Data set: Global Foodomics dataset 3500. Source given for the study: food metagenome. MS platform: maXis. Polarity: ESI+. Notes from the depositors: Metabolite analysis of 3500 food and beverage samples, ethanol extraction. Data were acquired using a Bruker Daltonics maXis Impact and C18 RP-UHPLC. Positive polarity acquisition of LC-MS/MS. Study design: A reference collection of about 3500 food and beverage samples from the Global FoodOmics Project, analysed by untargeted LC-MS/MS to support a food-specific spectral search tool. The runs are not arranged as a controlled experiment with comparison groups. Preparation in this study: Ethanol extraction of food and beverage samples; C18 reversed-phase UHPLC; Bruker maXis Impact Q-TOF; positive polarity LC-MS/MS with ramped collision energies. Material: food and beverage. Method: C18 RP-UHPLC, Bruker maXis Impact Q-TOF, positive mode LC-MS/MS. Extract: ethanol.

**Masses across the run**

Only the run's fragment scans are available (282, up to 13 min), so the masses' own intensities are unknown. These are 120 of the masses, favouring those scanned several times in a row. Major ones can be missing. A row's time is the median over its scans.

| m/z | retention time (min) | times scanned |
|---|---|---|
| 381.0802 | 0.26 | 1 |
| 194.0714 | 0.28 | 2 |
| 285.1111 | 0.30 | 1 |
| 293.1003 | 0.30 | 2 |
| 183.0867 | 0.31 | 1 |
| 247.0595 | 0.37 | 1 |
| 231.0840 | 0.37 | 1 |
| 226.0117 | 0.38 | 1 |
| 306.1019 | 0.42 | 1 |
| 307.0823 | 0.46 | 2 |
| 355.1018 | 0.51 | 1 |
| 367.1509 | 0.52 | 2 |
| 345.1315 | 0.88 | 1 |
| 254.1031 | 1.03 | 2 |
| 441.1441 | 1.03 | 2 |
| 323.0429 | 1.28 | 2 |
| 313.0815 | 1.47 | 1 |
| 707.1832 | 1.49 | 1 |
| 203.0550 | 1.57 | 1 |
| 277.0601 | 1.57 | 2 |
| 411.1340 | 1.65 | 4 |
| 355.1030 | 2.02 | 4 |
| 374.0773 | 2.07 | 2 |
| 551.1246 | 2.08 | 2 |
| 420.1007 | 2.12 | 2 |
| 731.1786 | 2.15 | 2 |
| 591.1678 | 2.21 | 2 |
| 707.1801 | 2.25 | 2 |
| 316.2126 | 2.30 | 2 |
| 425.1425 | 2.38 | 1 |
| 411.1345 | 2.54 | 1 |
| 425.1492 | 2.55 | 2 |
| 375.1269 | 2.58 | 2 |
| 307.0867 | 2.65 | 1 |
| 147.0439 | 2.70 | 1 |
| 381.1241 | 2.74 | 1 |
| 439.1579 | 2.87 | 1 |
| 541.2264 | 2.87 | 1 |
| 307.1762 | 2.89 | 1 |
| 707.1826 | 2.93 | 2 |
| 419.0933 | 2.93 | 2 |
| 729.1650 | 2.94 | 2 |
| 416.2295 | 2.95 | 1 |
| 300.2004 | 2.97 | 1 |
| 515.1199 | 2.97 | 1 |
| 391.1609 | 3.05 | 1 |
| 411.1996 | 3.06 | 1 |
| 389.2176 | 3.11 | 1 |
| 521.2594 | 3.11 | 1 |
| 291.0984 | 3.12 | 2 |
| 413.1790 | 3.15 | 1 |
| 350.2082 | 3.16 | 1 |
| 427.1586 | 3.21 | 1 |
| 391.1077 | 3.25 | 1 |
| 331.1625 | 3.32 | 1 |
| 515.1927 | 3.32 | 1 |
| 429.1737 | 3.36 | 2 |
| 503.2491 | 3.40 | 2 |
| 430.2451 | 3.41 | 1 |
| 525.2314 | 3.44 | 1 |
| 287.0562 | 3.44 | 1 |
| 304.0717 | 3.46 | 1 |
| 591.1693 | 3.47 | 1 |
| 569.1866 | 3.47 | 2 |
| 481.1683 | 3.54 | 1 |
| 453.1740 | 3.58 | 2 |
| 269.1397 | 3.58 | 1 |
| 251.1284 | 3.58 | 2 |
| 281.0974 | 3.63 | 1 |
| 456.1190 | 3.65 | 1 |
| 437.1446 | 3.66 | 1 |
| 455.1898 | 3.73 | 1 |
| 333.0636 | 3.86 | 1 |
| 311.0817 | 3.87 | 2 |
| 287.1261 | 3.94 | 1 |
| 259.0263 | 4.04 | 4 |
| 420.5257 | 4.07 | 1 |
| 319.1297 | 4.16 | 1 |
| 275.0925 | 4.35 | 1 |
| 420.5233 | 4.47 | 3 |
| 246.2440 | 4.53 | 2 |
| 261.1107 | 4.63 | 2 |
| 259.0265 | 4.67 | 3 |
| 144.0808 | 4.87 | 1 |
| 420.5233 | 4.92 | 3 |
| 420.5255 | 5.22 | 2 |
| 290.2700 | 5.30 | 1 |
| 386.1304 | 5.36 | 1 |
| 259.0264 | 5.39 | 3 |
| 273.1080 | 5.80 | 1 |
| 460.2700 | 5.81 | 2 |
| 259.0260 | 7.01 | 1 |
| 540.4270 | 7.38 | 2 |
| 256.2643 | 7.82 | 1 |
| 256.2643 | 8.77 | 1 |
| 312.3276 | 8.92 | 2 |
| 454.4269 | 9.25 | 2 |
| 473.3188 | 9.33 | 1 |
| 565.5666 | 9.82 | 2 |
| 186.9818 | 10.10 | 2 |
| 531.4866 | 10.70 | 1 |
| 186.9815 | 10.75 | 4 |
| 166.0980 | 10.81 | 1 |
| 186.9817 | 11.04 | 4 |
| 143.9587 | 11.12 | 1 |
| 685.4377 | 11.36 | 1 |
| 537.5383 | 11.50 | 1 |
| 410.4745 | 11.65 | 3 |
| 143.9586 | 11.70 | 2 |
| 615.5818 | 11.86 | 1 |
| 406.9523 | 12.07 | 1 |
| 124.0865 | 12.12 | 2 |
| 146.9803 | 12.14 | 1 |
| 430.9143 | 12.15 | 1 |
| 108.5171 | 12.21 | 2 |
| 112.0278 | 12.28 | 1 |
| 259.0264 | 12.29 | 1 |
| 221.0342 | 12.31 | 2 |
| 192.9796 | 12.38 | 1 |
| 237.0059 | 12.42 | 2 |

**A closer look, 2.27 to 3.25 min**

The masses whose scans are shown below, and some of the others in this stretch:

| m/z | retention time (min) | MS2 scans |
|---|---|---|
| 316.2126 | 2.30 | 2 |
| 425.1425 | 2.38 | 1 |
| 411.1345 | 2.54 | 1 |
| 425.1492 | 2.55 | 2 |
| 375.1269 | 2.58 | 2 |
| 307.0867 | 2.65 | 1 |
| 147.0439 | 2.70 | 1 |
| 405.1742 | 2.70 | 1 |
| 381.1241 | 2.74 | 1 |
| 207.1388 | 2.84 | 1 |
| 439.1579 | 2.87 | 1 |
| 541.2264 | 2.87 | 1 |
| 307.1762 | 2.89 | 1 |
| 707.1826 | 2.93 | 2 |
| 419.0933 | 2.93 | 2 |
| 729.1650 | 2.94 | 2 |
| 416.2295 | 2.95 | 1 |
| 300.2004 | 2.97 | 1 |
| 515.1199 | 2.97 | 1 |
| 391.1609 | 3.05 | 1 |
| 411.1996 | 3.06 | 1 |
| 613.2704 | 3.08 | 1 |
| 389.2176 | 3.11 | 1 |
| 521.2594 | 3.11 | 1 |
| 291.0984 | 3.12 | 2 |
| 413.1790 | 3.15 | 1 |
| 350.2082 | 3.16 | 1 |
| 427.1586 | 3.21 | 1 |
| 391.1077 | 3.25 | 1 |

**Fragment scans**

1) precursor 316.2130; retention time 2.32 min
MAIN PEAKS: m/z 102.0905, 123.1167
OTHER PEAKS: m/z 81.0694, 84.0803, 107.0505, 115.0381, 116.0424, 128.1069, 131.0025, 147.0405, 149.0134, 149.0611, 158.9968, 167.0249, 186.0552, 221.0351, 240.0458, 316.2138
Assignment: Ion C16H30NO5+, likely [M+H]+ of C16H29NO5; structure open.
Fragment ions: 81.0694 C6H9+; 84.0803 C5H10N+; 102.0905 C5H12NO+; 115.0381 C5H7O3+; 123.1167 C9H15+; 128.1069 C7H14NO+; 316.2138 C16H30NO5+ precursor
Chance of each structure for C16H29NO5 [M+H]+: COC(=O)CCC(=O)OCCN1C(C)(C)CC(O)CC1(C)C (0.11); CC1(C)CC(OC(=O)CCCC(=O)O)CC(C)(C)N1CCO (in silico) (0.03); COC(=O)CCC(=O)OC1CC(C)(C)N(CCO)C(C)(C)C1 (in silico) (0.03); not listed (0.83)

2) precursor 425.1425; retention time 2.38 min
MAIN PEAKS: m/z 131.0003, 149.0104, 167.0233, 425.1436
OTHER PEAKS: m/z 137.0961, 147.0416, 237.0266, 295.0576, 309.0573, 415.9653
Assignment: By mass alone: 137.0961 C9H13O+. Formula candidates: C14H26N4O9P+ 0.10.

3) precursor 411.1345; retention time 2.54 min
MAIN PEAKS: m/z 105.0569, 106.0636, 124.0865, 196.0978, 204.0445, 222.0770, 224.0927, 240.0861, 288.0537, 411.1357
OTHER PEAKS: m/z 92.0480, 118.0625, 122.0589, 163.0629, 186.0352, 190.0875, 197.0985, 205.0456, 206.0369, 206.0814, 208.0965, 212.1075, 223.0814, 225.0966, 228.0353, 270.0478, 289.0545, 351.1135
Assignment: Ion C17H23N4O6S+, likely [M+H]+ of C17H22N4O6S; structure open.
Fragment ions: 105.0569 C7H7N+•; 122.0589 C5H6N4+•; 124.0865 C6H10N3+; 196.0978 C10H14NO3+; 206.0369 C9H8N3OS+; 206.0814 C11H12NO3+; 208.0965 C11H14NO3+; 212.1075 C14H14NO+; 222.0770 C11H12NO4+; 224.0927 C11H14NO4+; 240.0861 C11H14NO5+; 288.0537 C11H14NO6S+; 411.1357 C17H23N4O6S+ precursor
Chance of each structure for C17H22N4O6S [M+H]+: Cc1cc(C)nc(NS(=O)(=O)c2ccc(NCC(=O)C(O)C(O)CO)cc2)n1 (in silico) (0.11); not listed (0.89)

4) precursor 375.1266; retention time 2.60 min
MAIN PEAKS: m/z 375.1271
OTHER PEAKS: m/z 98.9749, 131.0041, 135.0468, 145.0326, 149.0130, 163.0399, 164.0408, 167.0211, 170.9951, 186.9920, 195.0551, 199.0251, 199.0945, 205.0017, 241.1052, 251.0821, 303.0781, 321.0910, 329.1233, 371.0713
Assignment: The ion is C14H24NaO10+. This scan alone may not settle the call.

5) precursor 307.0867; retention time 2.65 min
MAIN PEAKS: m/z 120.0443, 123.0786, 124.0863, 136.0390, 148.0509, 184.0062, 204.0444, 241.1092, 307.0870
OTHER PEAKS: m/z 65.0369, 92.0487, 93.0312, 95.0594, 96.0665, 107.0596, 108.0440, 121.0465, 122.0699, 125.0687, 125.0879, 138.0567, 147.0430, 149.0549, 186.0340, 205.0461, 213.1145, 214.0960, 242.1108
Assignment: [M+H]+ of C13H14N4O3S, probably Cc1cc(C)nc(NS(=O)(=O)c2ccc(NC=O)cc2)n1. Class: Benzene and substituted derivatives.
Fragment ions: 92.0487 C6H6N+; 93.0312 C4H3N3+•; 95.0594 C5H7N2+; 108.0440 C6H6NO+; 120.0443 C7H6NO+; 123.0786 C6H9N3+•; 124.0863 C6H10N3+; 136.0390 C7H6NO2+; 148.0509 C7H6N3O+; 184.0062 C7H6NO3S+; 204.0444 C6H10N3O3S+; 213.1145 C12H13N4+ (loss of CH2O3S); 241.1092 C13H13N4O+ (loss of H2O2S); 307.0870 C13H15N4O3S+ precursor
Chance of each structure for C13H14N4O3S [M+H]+: Cc1cc(C)nc(NS(=O)(=O)c2ccc(NC=O)cc2)n1 (0.72); not listed (0.28)

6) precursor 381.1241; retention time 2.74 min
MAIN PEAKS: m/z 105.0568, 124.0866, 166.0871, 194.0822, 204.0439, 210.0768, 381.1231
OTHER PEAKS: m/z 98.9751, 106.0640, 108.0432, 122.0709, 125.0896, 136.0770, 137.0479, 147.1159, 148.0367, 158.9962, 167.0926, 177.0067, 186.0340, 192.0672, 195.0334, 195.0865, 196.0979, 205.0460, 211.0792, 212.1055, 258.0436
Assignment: By mass alone: 147.1159 C11H15+, 124.0866 C6H10N3+, 122.0709 C6H8N3+.

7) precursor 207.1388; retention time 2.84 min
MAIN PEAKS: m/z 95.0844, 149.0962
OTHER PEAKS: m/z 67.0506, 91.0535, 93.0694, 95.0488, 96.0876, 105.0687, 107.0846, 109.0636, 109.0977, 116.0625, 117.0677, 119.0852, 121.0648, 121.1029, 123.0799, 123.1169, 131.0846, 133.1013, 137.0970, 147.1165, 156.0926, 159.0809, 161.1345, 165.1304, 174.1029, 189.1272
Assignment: The ion is C13H19O2+.
Fragment ions: 91.0535 C7H7+; 93.0694 C7H9+; 95.0488 C6H7O+; 107.0846 C8H11+; 119.0852 C9H11+ (loss of C4H8O2); 121.0648 C8H9O+ (loss of C5H10O); 123.0799 C8H11O+ (loss of C5H8O); 123.1169 C9H15+ (loss of C4H4O2); 131.0846 C10H11+ (loss of C3H8O2); 133.1013 C10H13+ (loss of C3H6O2); 147.1165 C11H15+ (loss of C2H4O2); 149.0962 C10H13O+ (loss of C3H6O); 159.0809 C11H11O+; 189.1272 C13H17O+ (loss of H2O)

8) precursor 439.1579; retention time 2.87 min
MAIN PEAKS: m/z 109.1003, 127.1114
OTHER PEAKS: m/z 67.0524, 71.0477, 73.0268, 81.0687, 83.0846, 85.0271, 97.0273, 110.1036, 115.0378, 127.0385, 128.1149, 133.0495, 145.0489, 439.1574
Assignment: Ion C19H28NaO10+, likely [M+Na]+ of C19H28O10; structure open. This ion alone may not settle the call.
Fragment ions: 83.0846 C6H11+; 97.0273 C5H5O2+; 109.1003 C8H13+; 127.0385 C6H7O3+; 127.1114 C8H15O+; 133.0495 C5H9O4+; 145.0489 C6H9O4+; 439.1574 C19H28NaO10+ precursor

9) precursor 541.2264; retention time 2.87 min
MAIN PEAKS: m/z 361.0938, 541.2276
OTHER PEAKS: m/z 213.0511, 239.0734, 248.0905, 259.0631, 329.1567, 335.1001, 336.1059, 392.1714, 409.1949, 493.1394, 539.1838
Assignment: The ion is C24H38NaO12+. This scan alone may not settle the call.

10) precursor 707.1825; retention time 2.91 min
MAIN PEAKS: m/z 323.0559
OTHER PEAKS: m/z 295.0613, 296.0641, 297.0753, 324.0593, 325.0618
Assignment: Best ion formula, uncertain: C32H35O18+.
Fragment ions: 295.0613 C17H11O5+; 323.0559 C18H11O6+

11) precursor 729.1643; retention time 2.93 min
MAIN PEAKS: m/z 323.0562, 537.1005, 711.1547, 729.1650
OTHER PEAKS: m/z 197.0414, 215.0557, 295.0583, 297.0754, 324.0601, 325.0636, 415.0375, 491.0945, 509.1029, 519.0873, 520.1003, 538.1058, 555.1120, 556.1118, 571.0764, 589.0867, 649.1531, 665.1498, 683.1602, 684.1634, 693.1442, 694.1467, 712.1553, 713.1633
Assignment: Best ion formula, uncertain: C32H34NaO18+.
Fragment ions: 197.0414 C7H10NaO5+; 215.0557 C9H11O6+; 297.0754 C17H13O5+; 415.0375 C12H15O16+; 509.1029 C24H22NaO11+; 519.0873 C25H20NaO11+; 649.1531 C31H30NaO14+ (loss of CH4O4); 665.1498 C31H30NaO15+ (loss of CH2O2 + H2O); 683.1602 C31H32NaO16+ (loss of CH2O2); 711.1547 C32H32NaO17+ (loss of H2O); 729.1650 C32H34NaO18+ precursor
Chance of each structure for C32H34O18 [M+Na]+: O=C(OC1CC(O)(C(=O)O)CC(O)C1O)C1=Cc2cc(O)c(O)cc2C(c2ccc(O)c(O)c2)C1C(=O)OC1CC(O)(C(=O)O)CC(O)C1O (0.14); O=C(C=Cc1cc(O)c2c(c1)C(C(=O)OC1CC(O)(C(=O)O)CC(O)C1O)C(c1ccc(O)c(O)c1)O2)OC1CC(O)(C(=O)O)CC(O)C1O (0.07); O=C(C=Cc1cc(O)c2c(c1)C(c1ccc(O)c(O)c1)C(C(=O)OC1CC(O)(C(=O)O)CC(O)C1O)O2)OC1CC(O)(C(=O)O)CC(O)C1O (0.05); O=C(C=Cc1cc(O)c(O)c(-c2cc(C=CC(=O)OC3CC(O)(C(=O)O)CC(O)C3O)cc(O)c2O)c1)OC1CC(O)(C(=O)O)CC(O)C1O (0.04); O=C(C=Cc1ccc(O)c2c1C(C(=O)OC1CC(O)(C(=O)O)CC(O)C1O)C(c1ccc(O)c(O)c1)O2)OC1CC(O)(C(=O)O)CC(O)C1O (0.03); not listed (0.67)

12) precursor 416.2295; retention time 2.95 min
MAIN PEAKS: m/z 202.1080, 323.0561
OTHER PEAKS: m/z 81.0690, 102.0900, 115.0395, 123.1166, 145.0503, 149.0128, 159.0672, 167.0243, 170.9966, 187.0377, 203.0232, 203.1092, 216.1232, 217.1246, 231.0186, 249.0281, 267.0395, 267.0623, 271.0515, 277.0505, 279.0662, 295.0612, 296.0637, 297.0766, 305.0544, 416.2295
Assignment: Ion C20H34NO8+, likely [M+H]+ of C20H33NO8; structure open. This scan alone may not settle the call.
Fragment ions: 81.0690 C6H9+; 115.0395 C5H7O3+; 123.1166 C9H15+; 145.0503 C6H9O4+; 187.0377 C11H7O3+; 202.1080 C9H16NO4+; 216.1232 C10H18NO4+; 416.2295 C20H34NO8+ precursor

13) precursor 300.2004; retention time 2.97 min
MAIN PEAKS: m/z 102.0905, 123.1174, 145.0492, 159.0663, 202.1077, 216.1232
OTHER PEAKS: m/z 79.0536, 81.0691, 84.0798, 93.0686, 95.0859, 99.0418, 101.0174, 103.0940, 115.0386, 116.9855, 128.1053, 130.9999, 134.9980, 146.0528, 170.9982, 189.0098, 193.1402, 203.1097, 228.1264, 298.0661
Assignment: Probably not a sample metabolite as such: magnesium adduct ion, MgC12H31NO4Na+.

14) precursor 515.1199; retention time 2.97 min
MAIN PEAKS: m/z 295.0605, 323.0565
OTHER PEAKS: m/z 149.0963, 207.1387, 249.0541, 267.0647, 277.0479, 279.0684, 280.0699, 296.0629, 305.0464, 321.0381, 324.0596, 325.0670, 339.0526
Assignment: Ion C25H23O12+, likely [M+H]+ of C25H22O12; structure open.
Fragment ions: 149.0963 C10H13O+; 249.0541 C16H9O3+; 267.0647 C16H11O4+; 277.0479 C17H9O4+; 295.0605 C17H11O5+; 323.0565 C18H11O6+

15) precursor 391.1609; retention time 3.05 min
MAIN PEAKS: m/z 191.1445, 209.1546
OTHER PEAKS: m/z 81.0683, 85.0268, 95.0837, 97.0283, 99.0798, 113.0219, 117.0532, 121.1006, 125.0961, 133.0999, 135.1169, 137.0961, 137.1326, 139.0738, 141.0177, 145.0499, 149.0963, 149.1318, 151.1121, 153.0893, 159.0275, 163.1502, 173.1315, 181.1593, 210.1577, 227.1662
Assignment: By mass alone: 151.1121 C10H15O+, 149.1318 C11H17+, 149.0963 C10H13O+, 137.1326 C10H17+, 135.1169 C10H15+, 121.1006 C9H13+.

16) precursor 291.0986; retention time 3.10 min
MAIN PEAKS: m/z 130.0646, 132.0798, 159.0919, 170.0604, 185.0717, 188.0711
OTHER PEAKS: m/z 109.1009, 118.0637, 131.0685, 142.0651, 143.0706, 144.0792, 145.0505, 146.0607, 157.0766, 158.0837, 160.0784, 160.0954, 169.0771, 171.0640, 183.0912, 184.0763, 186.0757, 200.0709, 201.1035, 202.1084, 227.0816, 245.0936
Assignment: Tentatively Malonyltryptophan, O=C(O)CC(=O)NC(Cc1c[nH]c2ccccc12)C(=O)O (C14H14N2O5, [M+H]+).
Fragment ions: 130.0646 C9H8N+; 132.0798 C9H10N+; 142.0651 C10H8N+; 146.0607 C9H8NO+; 157.0766 C10H9N2+; 159.0919 C10H11N2+; 170.0604 C11H8NO+; 183.0912 C12H11N2+; 184.0763 C12H10NO+; 185.0717 C11H9N2O+; 188.0711 C11H10NO2+; 200.0709 C12H10NO2+ (loss of C2H5NO3); 227.0816 C13H11N2O2+ (loss of CH2O2 + H2O)
Chance of each structure for C14H14N2O5 [M+H]+: Malonyltryptophan, O=C(O)CC(=O)NC(Cc1c[nH]c2ccccc12)C(=O)O (0.66); not listed (0.34)

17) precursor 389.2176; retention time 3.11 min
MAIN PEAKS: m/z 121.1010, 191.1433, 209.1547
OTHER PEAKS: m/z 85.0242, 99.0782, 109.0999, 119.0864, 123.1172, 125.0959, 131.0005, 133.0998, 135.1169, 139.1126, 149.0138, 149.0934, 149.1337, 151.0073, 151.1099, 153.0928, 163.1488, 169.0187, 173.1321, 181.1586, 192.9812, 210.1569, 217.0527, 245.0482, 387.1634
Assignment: The ion is C19H33O8+. This scan alone may not settle the call.

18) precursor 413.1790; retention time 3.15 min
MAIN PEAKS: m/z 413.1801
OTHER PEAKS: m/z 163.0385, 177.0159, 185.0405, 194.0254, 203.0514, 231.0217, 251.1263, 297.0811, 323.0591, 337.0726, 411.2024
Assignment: Ion C18H30NaO9+, likely [M+Na]+ of C18H30O9; structure open. This scan alone may not settle the call.
Fragment ions: 163.0385 C9H7O3+; 177.0159 C7H6NaO4+; 203.0514 C6H12NaO6+; 251.1263 C12H20NaO4+; 413.1801 C18H30NaO9+ precursor

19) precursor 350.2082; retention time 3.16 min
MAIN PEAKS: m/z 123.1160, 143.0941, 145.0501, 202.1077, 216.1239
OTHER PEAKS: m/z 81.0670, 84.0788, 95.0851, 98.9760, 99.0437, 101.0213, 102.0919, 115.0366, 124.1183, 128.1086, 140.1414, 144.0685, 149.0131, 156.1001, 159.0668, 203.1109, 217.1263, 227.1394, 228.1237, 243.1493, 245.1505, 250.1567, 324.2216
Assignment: By mass alone: 123.1160 C9H15+, 102.0919 C5H12NO+. Formula candidates: C18H28N3O4+ 0.29.

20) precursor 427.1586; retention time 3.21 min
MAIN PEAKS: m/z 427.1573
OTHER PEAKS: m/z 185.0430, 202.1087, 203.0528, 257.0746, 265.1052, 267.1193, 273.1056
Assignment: Best ion formula, uncertain: C18H28NaO10+.
Fragment ions: 185.0430 C6H10NaO5+; 203.0528 C6H12NaO6+; 265.1052 C12H18NaO5+; 267.1193 C12H20NaO5+; 427.1573 C18H28NaO10+ precursor

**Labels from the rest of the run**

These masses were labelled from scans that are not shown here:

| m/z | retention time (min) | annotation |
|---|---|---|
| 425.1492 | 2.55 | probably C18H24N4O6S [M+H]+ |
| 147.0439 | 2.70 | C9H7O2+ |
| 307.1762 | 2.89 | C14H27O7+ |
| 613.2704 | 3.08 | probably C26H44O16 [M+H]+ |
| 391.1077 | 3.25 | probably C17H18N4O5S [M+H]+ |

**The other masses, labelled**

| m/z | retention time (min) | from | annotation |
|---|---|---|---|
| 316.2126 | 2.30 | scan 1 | probably C16H29NO5 [M+H]+ |
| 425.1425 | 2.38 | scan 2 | no label |
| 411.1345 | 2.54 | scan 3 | probably C17H22N4O6S [M+H]+ |
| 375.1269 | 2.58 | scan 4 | probably C14H24NaO10+ |
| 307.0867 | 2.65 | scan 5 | likely Cc1cc(C)nc(NS(=O)(=O)c2ccc(NC=O)cc2)n1, C13H14N4O3S [M+H]+ |
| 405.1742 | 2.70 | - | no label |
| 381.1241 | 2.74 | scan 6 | no label |
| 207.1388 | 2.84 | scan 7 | C13H19O2+ |
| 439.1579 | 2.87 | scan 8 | probably C19H28O10 [M+Na]+ |
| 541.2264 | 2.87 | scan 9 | probably C24H38NaO12+ |
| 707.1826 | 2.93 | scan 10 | tentatively C32H35O18+ |
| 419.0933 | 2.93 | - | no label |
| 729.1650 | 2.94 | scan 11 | tentatively C32H34NaO18+ |
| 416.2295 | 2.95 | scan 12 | probably C20H33NO8 [M+H]+ |
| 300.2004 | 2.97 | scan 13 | probably a magnesium adduct ion |
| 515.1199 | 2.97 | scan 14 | probably C25H22O12 [M+H]+ |
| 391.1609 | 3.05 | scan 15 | no label |
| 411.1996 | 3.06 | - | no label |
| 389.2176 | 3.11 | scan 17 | probably C19H33O8+ |
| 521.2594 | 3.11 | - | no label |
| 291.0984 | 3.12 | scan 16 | tentatively Malonyltryptophan, C14H14N2O5 [M+H]+ |
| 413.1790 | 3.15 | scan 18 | probably C18H30O9 [M+Na]+ |
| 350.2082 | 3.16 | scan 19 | no label |
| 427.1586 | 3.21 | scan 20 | tentatively C18H28NaO10+ |